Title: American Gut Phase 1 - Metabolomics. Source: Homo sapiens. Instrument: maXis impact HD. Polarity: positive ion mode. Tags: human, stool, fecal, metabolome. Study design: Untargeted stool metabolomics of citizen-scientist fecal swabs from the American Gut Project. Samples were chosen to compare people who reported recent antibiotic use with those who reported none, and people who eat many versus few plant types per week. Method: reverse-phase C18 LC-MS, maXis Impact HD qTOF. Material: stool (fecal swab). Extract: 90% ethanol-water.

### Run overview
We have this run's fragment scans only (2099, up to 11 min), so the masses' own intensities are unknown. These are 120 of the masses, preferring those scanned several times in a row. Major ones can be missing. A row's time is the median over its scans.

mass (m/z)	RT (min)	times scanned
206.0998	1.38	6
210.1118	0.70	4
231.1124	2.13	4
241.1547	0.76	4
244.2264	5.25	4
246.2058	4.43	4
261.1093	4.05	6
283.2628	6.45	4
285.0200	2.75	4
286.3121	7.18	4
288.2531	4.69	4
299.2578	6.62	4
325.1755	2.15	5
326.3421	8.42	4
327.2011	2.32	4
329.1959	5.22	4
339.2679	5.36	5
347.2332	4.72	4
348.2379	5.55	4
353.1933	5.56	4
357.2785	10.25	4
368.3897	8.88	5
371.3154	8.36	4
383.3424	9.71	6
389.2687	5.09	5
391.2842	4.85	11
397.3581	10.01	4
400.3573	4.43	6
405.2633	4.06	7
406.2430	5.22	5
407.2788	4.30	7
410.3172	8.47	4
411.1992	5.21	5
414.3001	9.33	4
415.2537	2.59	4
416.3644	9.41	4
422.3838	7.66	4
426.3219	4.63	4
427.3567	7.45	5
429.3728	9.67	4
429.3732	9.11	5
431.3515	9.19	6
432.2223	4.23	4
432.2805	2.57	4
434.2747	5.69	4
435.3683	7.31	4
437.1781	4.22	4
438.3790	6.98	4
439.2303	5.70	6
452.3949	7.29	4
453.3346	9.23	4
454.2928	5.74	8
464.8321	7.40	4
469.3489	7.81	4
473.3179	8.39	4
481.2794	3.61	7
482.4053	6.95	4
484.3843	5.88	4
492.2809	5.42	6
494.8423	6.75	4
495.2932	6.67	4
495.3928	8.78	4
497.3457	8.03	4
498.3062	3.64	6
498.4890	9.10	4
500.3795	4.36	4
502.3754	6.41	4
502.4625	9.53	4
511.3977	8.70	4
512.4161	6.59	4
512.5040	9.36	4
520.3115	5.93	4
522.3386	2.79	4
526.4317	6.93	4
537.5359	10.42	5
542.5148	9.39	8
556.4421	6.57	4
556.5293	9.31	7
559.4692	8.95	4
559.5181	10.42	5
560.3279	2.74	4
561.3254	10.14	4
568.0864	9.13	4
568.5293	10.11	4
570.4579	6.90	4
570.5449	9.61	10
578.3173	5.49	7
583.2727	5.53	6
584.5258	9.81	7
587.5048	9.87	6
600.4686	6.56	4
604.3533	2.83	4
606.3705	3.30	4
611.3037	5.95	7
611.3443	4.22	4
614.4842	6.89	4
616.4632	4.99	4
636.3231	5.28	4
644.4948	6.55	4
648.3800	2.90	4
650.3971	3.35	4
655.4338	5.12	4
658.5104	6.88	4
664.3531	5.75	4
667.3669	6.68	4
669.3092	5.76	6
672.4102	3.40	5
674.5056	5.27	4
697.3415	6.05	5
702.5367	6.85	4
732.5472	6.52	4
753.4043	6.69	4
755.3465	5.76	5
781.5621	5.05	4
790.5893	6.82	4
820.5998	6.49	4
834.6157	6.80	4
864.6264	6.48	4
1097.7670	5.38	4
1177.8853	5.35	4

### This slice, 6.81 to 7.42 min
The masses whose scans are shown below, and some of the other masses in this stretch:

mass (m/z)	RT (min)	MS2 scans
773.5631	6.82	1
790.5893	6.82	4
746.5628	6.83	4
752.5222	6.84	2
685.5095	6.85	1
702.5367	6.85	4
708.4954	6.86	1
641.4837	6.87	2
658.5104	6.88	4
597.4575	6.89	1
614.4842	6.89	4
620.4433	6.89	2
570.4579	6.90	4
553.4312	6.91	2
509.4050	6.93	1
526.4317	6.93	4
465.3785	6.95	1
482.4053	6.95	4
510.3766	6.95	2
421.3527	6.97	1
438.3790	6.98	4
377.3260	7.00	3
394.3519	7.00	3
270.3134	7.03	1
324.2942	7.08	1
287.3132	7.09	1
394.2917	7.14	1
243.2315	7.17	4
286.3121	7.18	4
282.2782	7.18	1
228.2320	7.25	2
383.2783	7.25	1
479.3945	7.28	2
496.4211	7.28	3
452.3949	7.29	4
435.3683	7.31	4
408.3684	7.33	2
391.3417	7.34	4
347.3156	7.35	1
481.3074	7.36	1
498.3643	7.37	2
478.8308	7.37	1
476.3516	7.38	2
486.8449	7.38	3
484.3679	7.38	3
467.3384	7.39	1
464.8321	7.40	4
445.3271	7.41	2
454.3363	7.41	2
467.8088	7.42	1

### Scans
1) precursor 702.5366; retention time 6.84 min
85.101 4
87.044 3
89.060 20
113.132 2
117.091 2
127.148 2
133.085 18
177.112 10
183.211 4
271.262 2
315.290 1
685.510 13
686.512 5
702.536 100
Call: [M+NH4]+ of C35H72O12; a weak lead is CCCCCCCCCCCCCOCCOCCOCCOCCOCCOCCOCCOCCOCCOCCOCCO or something close to it. Confidence 0.52.
Fragment ions: 85.101: C6H13+ | 87.044: C4H7O2+ | 89.060: C4H9O2+ | 113.132: C8H17+ | 117.091: C6H13O2+ | 127.148: C9H19+ | 133.085: C6H13O3+ | 271.262: C17H35O2+ | 315.290: C19H39O3+ | 685.510: C35H73O12+ (NH3 lost) | 702.536: precursor
Structure candidates for C35H72O12 [M+NH4]+, most likely first: 41% CCCCCCCCCCCCCOCCOCCOCCOCCOCCOCCOCCOCCOCCOCCOCCO | 7% CC(C)CCCCCCCCCCOCCOCCOCCOCCOCCOCCOCCOCCOCCOCCOCCO | 52% other

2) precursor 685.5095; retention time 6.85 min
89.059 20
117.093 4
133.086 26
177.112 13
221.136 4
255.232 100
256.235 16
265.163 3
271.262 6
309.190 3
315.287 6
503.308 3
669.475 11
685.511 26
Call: Appears at about the same time as scan 1, and the two masses fit one molecule, C35H72O12, as [M+NH4]+ there and [M+H]+ here. So this ion is probably C35H73O12+.
Fragment ions: 89.059: C4H9O2+ | 133.086: C6H13O3+ | 255.232: C16H31O2+ | 271.262: C17H35O2+ | 669.475: C34H69O12+ (CH4 lost) | 685.511: precursor
Structure candidates for C35H72O12 [M+H]+, most likely first: 32% CCCCCCCCCCCCCOCCOCCOCCOCCOCCOCCOCCOCCOCCOCCOCCO | 68% other

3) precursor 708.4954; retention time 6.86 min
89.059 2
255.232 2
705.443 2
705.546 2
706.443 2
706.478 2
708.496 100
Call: Best ion formula, uncertain: C40H71NO7P+. A better scan would help confirm this.

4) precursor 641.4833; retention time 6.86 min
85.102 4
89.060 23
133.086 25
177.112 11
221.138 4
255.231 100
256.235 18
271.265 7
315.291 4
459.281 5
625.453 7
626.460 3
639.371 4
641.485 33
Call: Ion C33H69O11+, likely [M+H]+ of C33H68O11; structure open. Confidence 0.85.
Fragment ions: 89.060: C4H9O2+ | 133.086: C6H13O3+ | 221.138: C10H21O5+ | 255.231: C16H31O2+ | 459.281: C20H43O11+ (C13H26 lost) | 625.453: C32H65O11+ (CH4 lost) | 641.485: precursor
Structure candidates for C33H68O11 [M+H]+, most likely first: 46% C13-Alcohol-10-ethoxylate, CCCCCCCCCCCCCOCCOCCOCCOCCOCCOCCOCCOCCOCCOCCO | 54% other

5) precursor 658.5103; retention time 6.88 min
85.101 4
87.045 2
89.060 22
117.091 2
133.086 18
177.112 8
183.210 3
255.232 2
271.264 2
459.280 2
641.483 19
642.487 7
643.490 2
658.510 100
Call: Elutes with scan 4, and the two masses fit one molecule, C33H68O11, as [M+H]+ there and [M+NH4]+ here. [M+NH4]+ of C33H68O11; a weak lead is C13-Alcohol-10-ethoxylate, CCCCCCCCCCCCCOCCOCCOCCOCCOCCOCCOCCOCCOCCOCCO or something close to it. Confidence 0.52.
Fragment ions: 85.101: C6H13+ | 87.045: C4H7O2+ | 89.060: C4H9O2+ | 117.091: C6H13O2+ | 133.086: C6H13O3+ | 183.210: C13H27+ | 255.232: C16H31O2+ | 271.264: C17H35O2+ | 459.280: C20H43O11+ (C13H29N lost) | 641.483: C33H69O11+ (NH3 lost) | 658.510: precursor
Structure candidates for C33H68O11 [M+NH4]+, most likely first: 40% C13-Alcohol-10-ethoxylate, CCCCCCCCCCCCCOCCOCCOCCOCCOCCOCCOCCOCCOCCOCCO | 7% CC(C)CCCCCCCCCCOCCOCCOCCOCCOCCOCCOCCOCCOCCOCCO | 53% other

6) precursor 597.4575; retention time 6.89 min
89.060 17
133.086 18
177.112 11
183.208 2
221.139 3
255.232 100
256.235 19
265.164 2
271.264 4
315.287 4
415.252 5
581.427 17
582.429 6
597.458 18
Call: Best ion formula, uncertain: C31H65O10+. Confidence 0.64.
Fragment ions: 89.060: C4H9O2+ | 133.086: C6H13O3+ | 255.232: C16H31O2+ | 415.252: C18H39O10+ (C13H26 lost) | 581.427: C30H61O10+ (CH4 lost) | 597.458: precursor
Structure candidates for C31H64O10 [M+H]+, most likely first: 42% CCCCCCCCCCCCCOCCOCCOCCOCCOCCOCCOCCOCCOCCO | 58% other

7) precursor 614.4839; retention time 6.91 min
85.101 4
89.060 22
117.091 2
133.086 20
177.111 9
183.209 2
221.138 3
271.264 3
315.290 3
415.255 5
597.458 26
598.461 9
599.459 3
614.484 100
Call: [M+NH4]+ of C31H64O10; a weak lead is CCCCCCCCCCCCCOCCOCCOCCOCCOCCOCCOCCOCCOCCO or something close to it. Confidence 0.51.
Fragment ions: 85.101: C6H13+ | 89.060: C4H9O2+ | 117.091: C6H13O2+ | 133.086: C6H13O3+ | 221.138: C10H21O5+ | 315.290: C19H39O3+ | 597.458: C31H65O10+ (NH3 lost) | 614.484: precursor
Structure candidates for C31H64O10 [M+NH4]+, most likely first: 37% CCCCCCCCCCCCCOCCOCCOCCOCCOCCOCCOCCOCCOCCO | 6% CC(C)CCCCCCCCCCOCCOCCOCCOCCOCCOCCOCCOCCOCCO | 4% CCCCCCCCCCC(C)COCCOCCOCCOCCOCCOCCOCCOCCOCCO | 53% other

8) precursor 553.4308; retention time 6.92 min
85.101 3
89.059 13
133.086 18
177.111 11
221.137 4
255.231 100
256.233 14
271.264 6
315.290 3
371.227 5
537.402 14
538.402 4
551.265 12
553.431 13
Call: Ion C29H61O9+, likely [M+H]+ of C29H60O9; structure open. Confidence 0.75.
Fragment ions: 89.059: C4H9O2+ | 133.086: C6H13O3+ | 255.231: C16H31O2+ | 271.264: C17H35O2+ | 371.227: C16H35O9+ (C13H26 lost) | 553.431: precursor
Structure candidates for C29H60O9 [M+H]+, most likely first: 42% CCCCCCCCCCCCCOCCOCCOCCOCCOCCOCCOCCOCCO | 58% other

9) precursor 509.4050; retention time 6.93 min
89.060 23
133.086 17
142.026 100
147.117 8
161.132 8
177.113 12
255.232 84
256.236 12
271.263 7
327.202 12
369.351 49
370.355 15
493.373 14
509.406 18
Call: Ion C27H57O8+, likely [M+H]+ of C27H56O8; structure open. A better scan would help confirm this. Confidence 0.83.
Fragment ions: 142.026: C6H6O4+• | 147.117: C11H15+ | 161.132: C12H17+ | 255.232: C16H31O2+ | 271.263: C17H35O2+ | 327.202: C14H31O8+ (C13H26 lost) | 493.373: C26H53O8+ (CH4 lost) | 509.406: precursor
Structure candidates for C27H56O8 [M+H]+, most likely first: 22% CCCCCCCCCCCCCOCCOCCOCCOCCOCCOCCOCCO | 9% CC(C)CCCCCCCCCCOCCOCCOCCOCCOCCOCCOCCO | 69% other

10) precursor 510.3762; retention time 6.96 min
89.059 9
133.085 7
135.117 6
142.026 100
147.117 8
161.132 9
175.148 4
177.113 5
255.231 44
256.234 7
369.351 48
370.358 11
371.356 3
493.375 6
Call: By mass alone: 161.132 C12H17+, 147.117 C11H15+, 135.117 C10H15+, 89.059 C4H9O2+.

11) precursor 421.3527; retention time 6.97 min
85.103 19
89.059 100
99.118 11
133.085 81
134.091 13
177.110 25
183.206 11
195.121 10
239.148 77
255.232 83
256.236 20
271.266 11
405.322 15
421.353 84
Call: Ion C23H49O6+, likely [M+H]+ of C23H48O6; structure open. A better scan would help confirm this. Confidence 0.91.
Fragment ions: 239.148: C10H23O6+ (C13H26 lost) | 405.322: C22H45O6+ (CH4 lost) | 421.353: precursor
Structure candidates for C23H48O6 [M+H]+, most likely first: 44% 2-[2-[2-[2-(2-tridecoxyethoxy)ethoxy]ethoxy]ethoxy]ethanol, CCCCCCCCCCCCCOCCOCCOCCOCCOCCO | 56% other

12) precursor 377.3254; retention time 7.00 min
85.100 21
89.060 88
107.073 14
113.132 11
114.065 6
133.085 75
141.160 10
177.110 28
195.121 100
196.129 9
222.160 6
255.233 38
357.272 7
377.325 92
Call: Ion C21H45O5+, likely [M+H]+ of C21H44O5; structure open. A better scan would help confirm this. Confidence 0.70.
Fragment ions: 85.100: C6H13+ | 113.132: C8H17+ | 377.325: precursor
Structure candidates for C21H44O5 [M+H]+, most likely first: 24% 2-[2-[2-(2-tridecoxyethoxy)ethoxy]ethoxy]ethanol, CCCCCCCCCCCCCOCCOCCOCCOCCO | 76% other

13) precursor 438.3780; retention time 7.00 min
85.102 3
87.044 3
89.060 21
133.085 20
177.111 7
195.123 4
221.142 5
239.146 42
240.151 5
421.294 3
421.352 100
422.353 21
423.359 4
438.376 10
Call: Appears at about the same time as scan 11, and the two masses fit one molecule, C23H48O6, as [M+H]+ there and [M+NH4]+ here. That would make the ion C23H52NO6+.
Fragment ions: 421.352: C23H49O6+ (NH3 lost) | 438.376: precursor

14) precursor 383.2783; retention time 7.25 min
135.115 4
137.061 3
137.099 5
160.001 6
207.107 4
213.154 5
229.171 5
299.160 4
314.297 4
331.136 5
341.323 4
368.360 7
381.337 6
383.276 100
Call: The ion is C22H39O5+. A better scan would help confirm this.

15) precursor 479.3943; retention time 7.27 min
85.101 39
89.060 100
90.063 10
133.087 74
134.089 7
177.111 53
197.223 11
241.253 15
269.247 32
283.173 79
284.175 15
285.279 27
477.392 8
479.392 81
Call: The ion is C26H55O7+. A better scan would help confirm this.

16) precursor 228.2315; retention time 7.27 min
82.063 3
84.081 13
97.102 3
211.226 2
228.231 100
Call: Ion C14H30NO+, likely [M+H]+ of C14H29NO; structure open. Confidence 0.78.
Fragment ions: 84.081: C5H10N+ (C9H20O lost) | 228.231: precursor

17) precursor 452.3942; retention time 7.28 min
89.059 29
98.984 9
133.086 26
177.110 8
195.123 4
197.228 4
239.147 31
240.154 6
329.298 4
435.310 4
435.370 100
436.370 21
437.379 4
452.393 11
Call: Best ion formula, uncertain: C24H54NO6+. This ion alone may not settle the call.

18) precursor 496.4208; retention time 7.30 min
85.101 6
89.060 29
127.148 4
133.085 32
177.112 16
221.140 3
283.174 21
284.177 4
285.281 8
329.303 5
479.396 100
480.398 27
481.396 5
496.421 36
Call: The ion is C26H58NO7+.

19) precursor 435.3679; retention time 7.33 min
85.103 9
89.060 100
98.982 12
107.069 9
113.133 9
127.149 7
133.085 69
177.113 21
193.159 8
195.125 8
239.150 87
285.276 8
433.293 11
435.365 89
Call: Ion C24H51O6+, likely [M+H]+ of C24H50O6; structure open. A better scan would help confirm this. Confidence 0.77.
Fragment ions: 107.069: C4H11O3+ | 113.133: C8H17+ | 127.149: C9H19+ | 435.365: precursor
Structure candidates for C24H50O6 [M+H]+, most likely first: 34% CCCCCCCCCCCCCCOCCOCCOCCOCCOCCO | 17% CCCCCCCCOCCOCCOCCOCCOCCOCCCCCC | 4% CCCCCCCOCCOCCOCCOCCOCCOCCCCCCC | 3% CCCCCCCCCCOCCOCCOCCOCCOCCOCCCC | 42% other

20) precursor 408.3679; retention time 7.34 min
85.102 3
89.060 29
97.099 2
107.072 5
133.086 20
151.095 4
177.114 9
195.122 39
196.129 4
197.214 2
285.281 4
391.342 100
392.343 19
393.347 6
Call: [M+NH4]+ of C22H46O5; a weak lead is 2-[2-[2-(2-tetradecoxyethoxy)ethoxy]ethoxy]ethanol, CCCCCCCCCCCCCCOCCOCCOCCOCCO or something close to it. Confidence 0.66.
Fragment ions: 195.122: C8H19O5+ | 391.342: C22H47O5+ (NH3 lost)

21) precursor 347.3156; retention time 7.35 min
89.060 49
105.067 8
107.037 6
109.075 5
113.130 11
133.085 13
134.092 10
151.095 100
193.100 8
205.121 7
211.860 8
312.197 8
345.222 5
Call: [M+H]+ of C20H42O4; a weak lead is 2-[2-(2-tetradecoxyethoxy)ethoxy]ethanol, CCCCCCCCCCCCCCOCCOCCOCCO or something close to it. A better scan would help confirm this. Confidence 0.58.
Fragment ions: 151.095: C6H15O4+ (C14H28 lost)

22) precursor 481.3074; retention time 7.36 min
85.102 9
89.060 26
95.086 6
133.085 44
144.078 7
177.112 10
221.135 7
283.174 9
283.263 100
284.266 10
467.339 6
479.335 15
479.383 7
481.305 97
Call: By mass alone: 95.086 C7H11+, 89.060 C4H9O2+. Commonly read as 89.060 (polyethylene glycol unit), though other structures fit.

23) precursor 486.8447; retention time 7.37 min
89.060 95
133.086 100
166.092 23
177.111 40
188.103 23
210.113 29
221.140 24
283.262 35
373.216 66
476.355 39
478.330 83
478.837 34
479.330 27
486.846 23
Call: By mass alone: 133.086 C6H13O3+, 89.060 C4H9O2+. Commonly read as 133.086 (polyethylene glycol unit), 89.060 (polyethylene glycol unit), though other structures fit.

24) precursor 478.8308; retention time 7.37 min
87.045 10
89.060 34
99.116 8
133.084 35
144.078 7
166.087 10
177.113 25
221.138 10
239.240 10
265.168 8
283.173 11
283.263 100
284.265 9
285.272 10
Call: By mass alone: 89.060 C4H9O2+. Commonly read as 89.060 (polyethylene glycol unit), though other structures fit.

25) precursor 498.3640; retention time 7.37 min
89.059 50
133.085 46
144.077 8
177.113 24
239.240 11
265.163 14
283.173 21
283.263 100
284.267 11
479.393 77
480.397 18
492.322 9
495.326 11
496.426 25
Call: By mass alone: 89.059 C4H9O2+. Commonly read as 89.059 (polyethylene glycol unit), though other structures fit.

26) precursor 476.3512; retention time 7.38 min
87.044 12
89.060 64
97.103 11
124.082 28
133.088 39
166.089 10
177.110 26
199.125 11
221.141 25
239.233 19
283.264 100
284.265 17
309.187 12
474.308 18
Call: By mass alone: 89.060 C4H9O2+, 87.044 C4H7O2+. Commonly read as 89.060 (polyethylene glycol unit), though other structures fit.

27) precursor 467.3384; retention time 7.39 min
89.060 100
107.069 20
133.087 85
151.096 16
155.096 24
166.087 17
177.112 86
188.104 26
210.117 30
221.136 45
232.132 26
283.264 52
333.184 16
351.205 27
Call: Best ion formula, uncertain: C27H47O6+. A better scan would help confirm this.

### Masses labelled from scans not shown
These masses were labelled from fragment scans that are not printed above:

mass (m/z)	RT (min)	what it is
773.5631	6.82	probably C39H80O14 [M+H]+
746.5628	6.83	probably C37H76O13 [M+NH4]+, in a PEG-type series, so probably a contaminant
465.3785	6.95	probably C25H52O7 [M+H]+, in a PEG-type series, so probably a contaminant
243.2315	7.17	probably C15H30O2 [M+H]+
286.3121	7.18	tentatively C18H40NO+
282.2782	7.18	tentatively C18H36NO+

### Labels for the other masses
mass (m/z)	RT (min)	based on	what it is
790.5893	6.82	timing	probably [M+NH4]+ of the molecule that gives 773.5631 (C39H80O14)
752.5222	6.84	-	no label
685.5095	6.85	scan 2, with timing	probably [M+H]+ of the molecule that gives 702.5367 (C35H72O12), usually a lab contaminant
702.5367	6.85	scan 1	tentatively CCCCCCCCCCCCCOCCOCCOCCOCCOCCOCCOCCOCCOCCOCCOCCO or an isomer, C35H72O12 [M+NH4]+, usually a lab contaminant
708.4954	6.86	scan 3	tentatively C40H71NO7P+
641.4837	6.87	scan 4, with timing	probably [M+H]+ of the molecule that gives 658.5104 (tentatively C13-Alcohol-10-ethoxylate or an isomer), usually a lab contaminant
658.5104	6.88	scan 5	tentatively C13-Alcohol-10-ethoxylate or an isomer, C33H68O11 [M+NH4]+, usually a lab contaminant
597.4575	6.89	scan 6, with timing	probably [M+H]+ of the molecule that gives 614.4842 (tentatively CCCCCCCCCCCCCOCCOCCOCCOCCOCCOCCOCCOCCOCCO or an isomer), usually a lab contaminant
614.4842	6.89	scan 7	tentatively CCCCCCCCCCCCCOCCOCCOCCOCCOCCOCCOCCOCCOCCO or an isomer, C31H64O10 [M+NH4]+, usually a lab contaminant
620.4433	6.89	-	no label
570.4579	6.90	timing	probably [M+NH4]+ of the molecule that gives 553.4312 (C29H60O9), in a PEG-type series, so probably a contaminant
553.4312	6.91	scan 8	probably C29H60O9 [M+H]+, in a PEG-type series, so probably a contaminant
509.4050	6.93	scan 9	probably C27H56O8 [M+H]+, in a PEG-type series, so probably a contaminant
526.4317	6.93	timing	probably [M+NH4]+ of the molecule that gives 509.4050 (C27H56O8), in a PEG-type series, so probably a contaminant
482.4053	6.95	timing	probably [M+NH4]+ of the molecule that gives 465.3785 (C25H52O7), in a PEG-type series, so probably a contaminant
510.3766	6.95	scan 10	no label
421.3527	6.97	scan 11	probably C23H48O6 [M+H]+, in a PEG-type series, so probably a contaminant
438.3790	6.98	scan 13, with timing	probably [M+NH4]+ of the molecule that gives 421.3527 (C23H48O6), in a PEG-type series, so probably a contaminant
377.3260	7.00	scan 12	probably C21H44O5 [M+H]+, in a PEG-type series, so probably a contaminant
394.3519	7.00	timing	probably [M+NH4]+ of the molecule that gives 377.3260 (C21H44O5), in a PEG-type series, so probably a contaminant
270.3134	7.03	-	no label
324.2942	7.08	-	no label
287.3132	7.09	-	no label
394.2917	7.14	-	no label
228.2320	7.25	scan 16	probably C14H29NO [M+H]+
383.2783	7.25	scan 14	probably C22H39O5+
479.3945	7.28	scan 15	probably C26H55O7+
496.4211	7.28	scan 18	probably C26H58NO7+
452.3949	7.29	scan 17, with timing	probably [M+NH4]+ of the molecule that gives 435.3683 (C24H50O6)
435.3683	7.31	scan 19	probably C24H50O6 [M+H]+
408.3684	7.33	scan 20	tentatively 2-[2-[2-(2-tetradecoxyethoxy)ethoxy]ethoxy]ethanol or an isomer, C22H46O5 [M+NH4]+, usually a lab contaminant
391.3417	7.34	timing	probably [M+H]+ of the molecule that gives 408.3684 (C22H46O5), usually a lab contaminant
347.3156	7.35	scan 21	tentatively 2-[2-(2-tetradecoxyethoxy)ethoxy]ethanol or an isomer, C20H42O4 [M+H]+, usually a lab contaminant
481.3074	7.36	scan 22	no label
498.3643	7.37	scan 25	no label
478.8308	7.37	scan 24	no label
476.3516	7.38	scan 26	no label
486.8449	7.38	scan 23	no label
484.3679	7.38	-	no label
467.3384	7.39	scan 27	tentatively C27H47O6+
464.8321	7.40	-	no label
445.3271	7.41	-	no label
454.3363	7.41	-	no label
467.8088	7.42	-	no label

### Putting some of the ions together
- At 6.82 min, 2 masses probably come from one molecule, C39H80O14: 773.5631 [M+H]+ and 790.5893 [M+NH4]+.
- At 6.85 min, 2 masses probably come from one molecule, tentatively CCCCCCCCCCCCCOCCOCCOCCOCCOCCOCCOCCOCCOCCOCCOCCO or an isomer (C35H72O12), usually a lab contaminant: 702.5367 [M+NH4]+ and 685.5095 [M+H]+.
- At 6.88 min, 2 masses probably come from one molecule, tentatively C13-Alcohol-10-ethoxylate or an isomer (C33H68O11), usually a lab contaminant: 658.5104 [M+NH4]+ and 641.4837 [M+H]+.
- At 6.89 min, 2 masses probably come from one molecule, tentatively CCCCCCCCCCCCCOCCOCCOCCOCCOCCOCCOCCOCCOCCO or an isomer (C31H64O10), usually a lab contaminant: 614.4842 [M+NH4]+ and 597.4575 [M+H]+.
- At 6.91 min, 2 masses probably come from one molecule, C29H60O9, in a PEG-type series, so probably a contaminant: 553.4312 [M+H]+ and 570.4579 [M+NH4]+.
- At 6.93 min, 2 masses probably come from one molecule, C27H56O8, in a PEG-type series, so probably a contaminant: 509.4050 [M+H]+ and 526.4317 [M+NH4]+.
- At 6.95 min, 2 masses probably come from one molecule, C25H52O7, in a PEG-type series, so probably a contaminant: 465.3785 [M+H]+ and 482.4053 [M+NH4]+.
- At 6.97 min, 2 masses probably come from one molecule, C23H48O6, in a PEG-type series, so probably a contaminant: 421.3527 [M+H]+ and 438.3790 [M+NH4]+.
- At 7.00 min, 2 masses probably come from one molecule, C21H44O5, in a PEG-type series, so probably a contaminant: 377.3260 [M+H]+ and 394.3519 [M+NH4]+.
- At 7.31 min, 2 masses probably come from one molecule, C24H50O6: 435.3683 [M+H]+ and 452.3949 [M+NH4]+.
- At 7.33 min, 2 masses probably come from one molecule, tentatively 2-[2-[2-(2-tetradecoxyethoxy)ethoxy]ethoxy]ethanol or an isomer (C22H46O5), usually a lab contaminant: 408.3684 [M+NH4]+ and 391.3417 [M+H]+.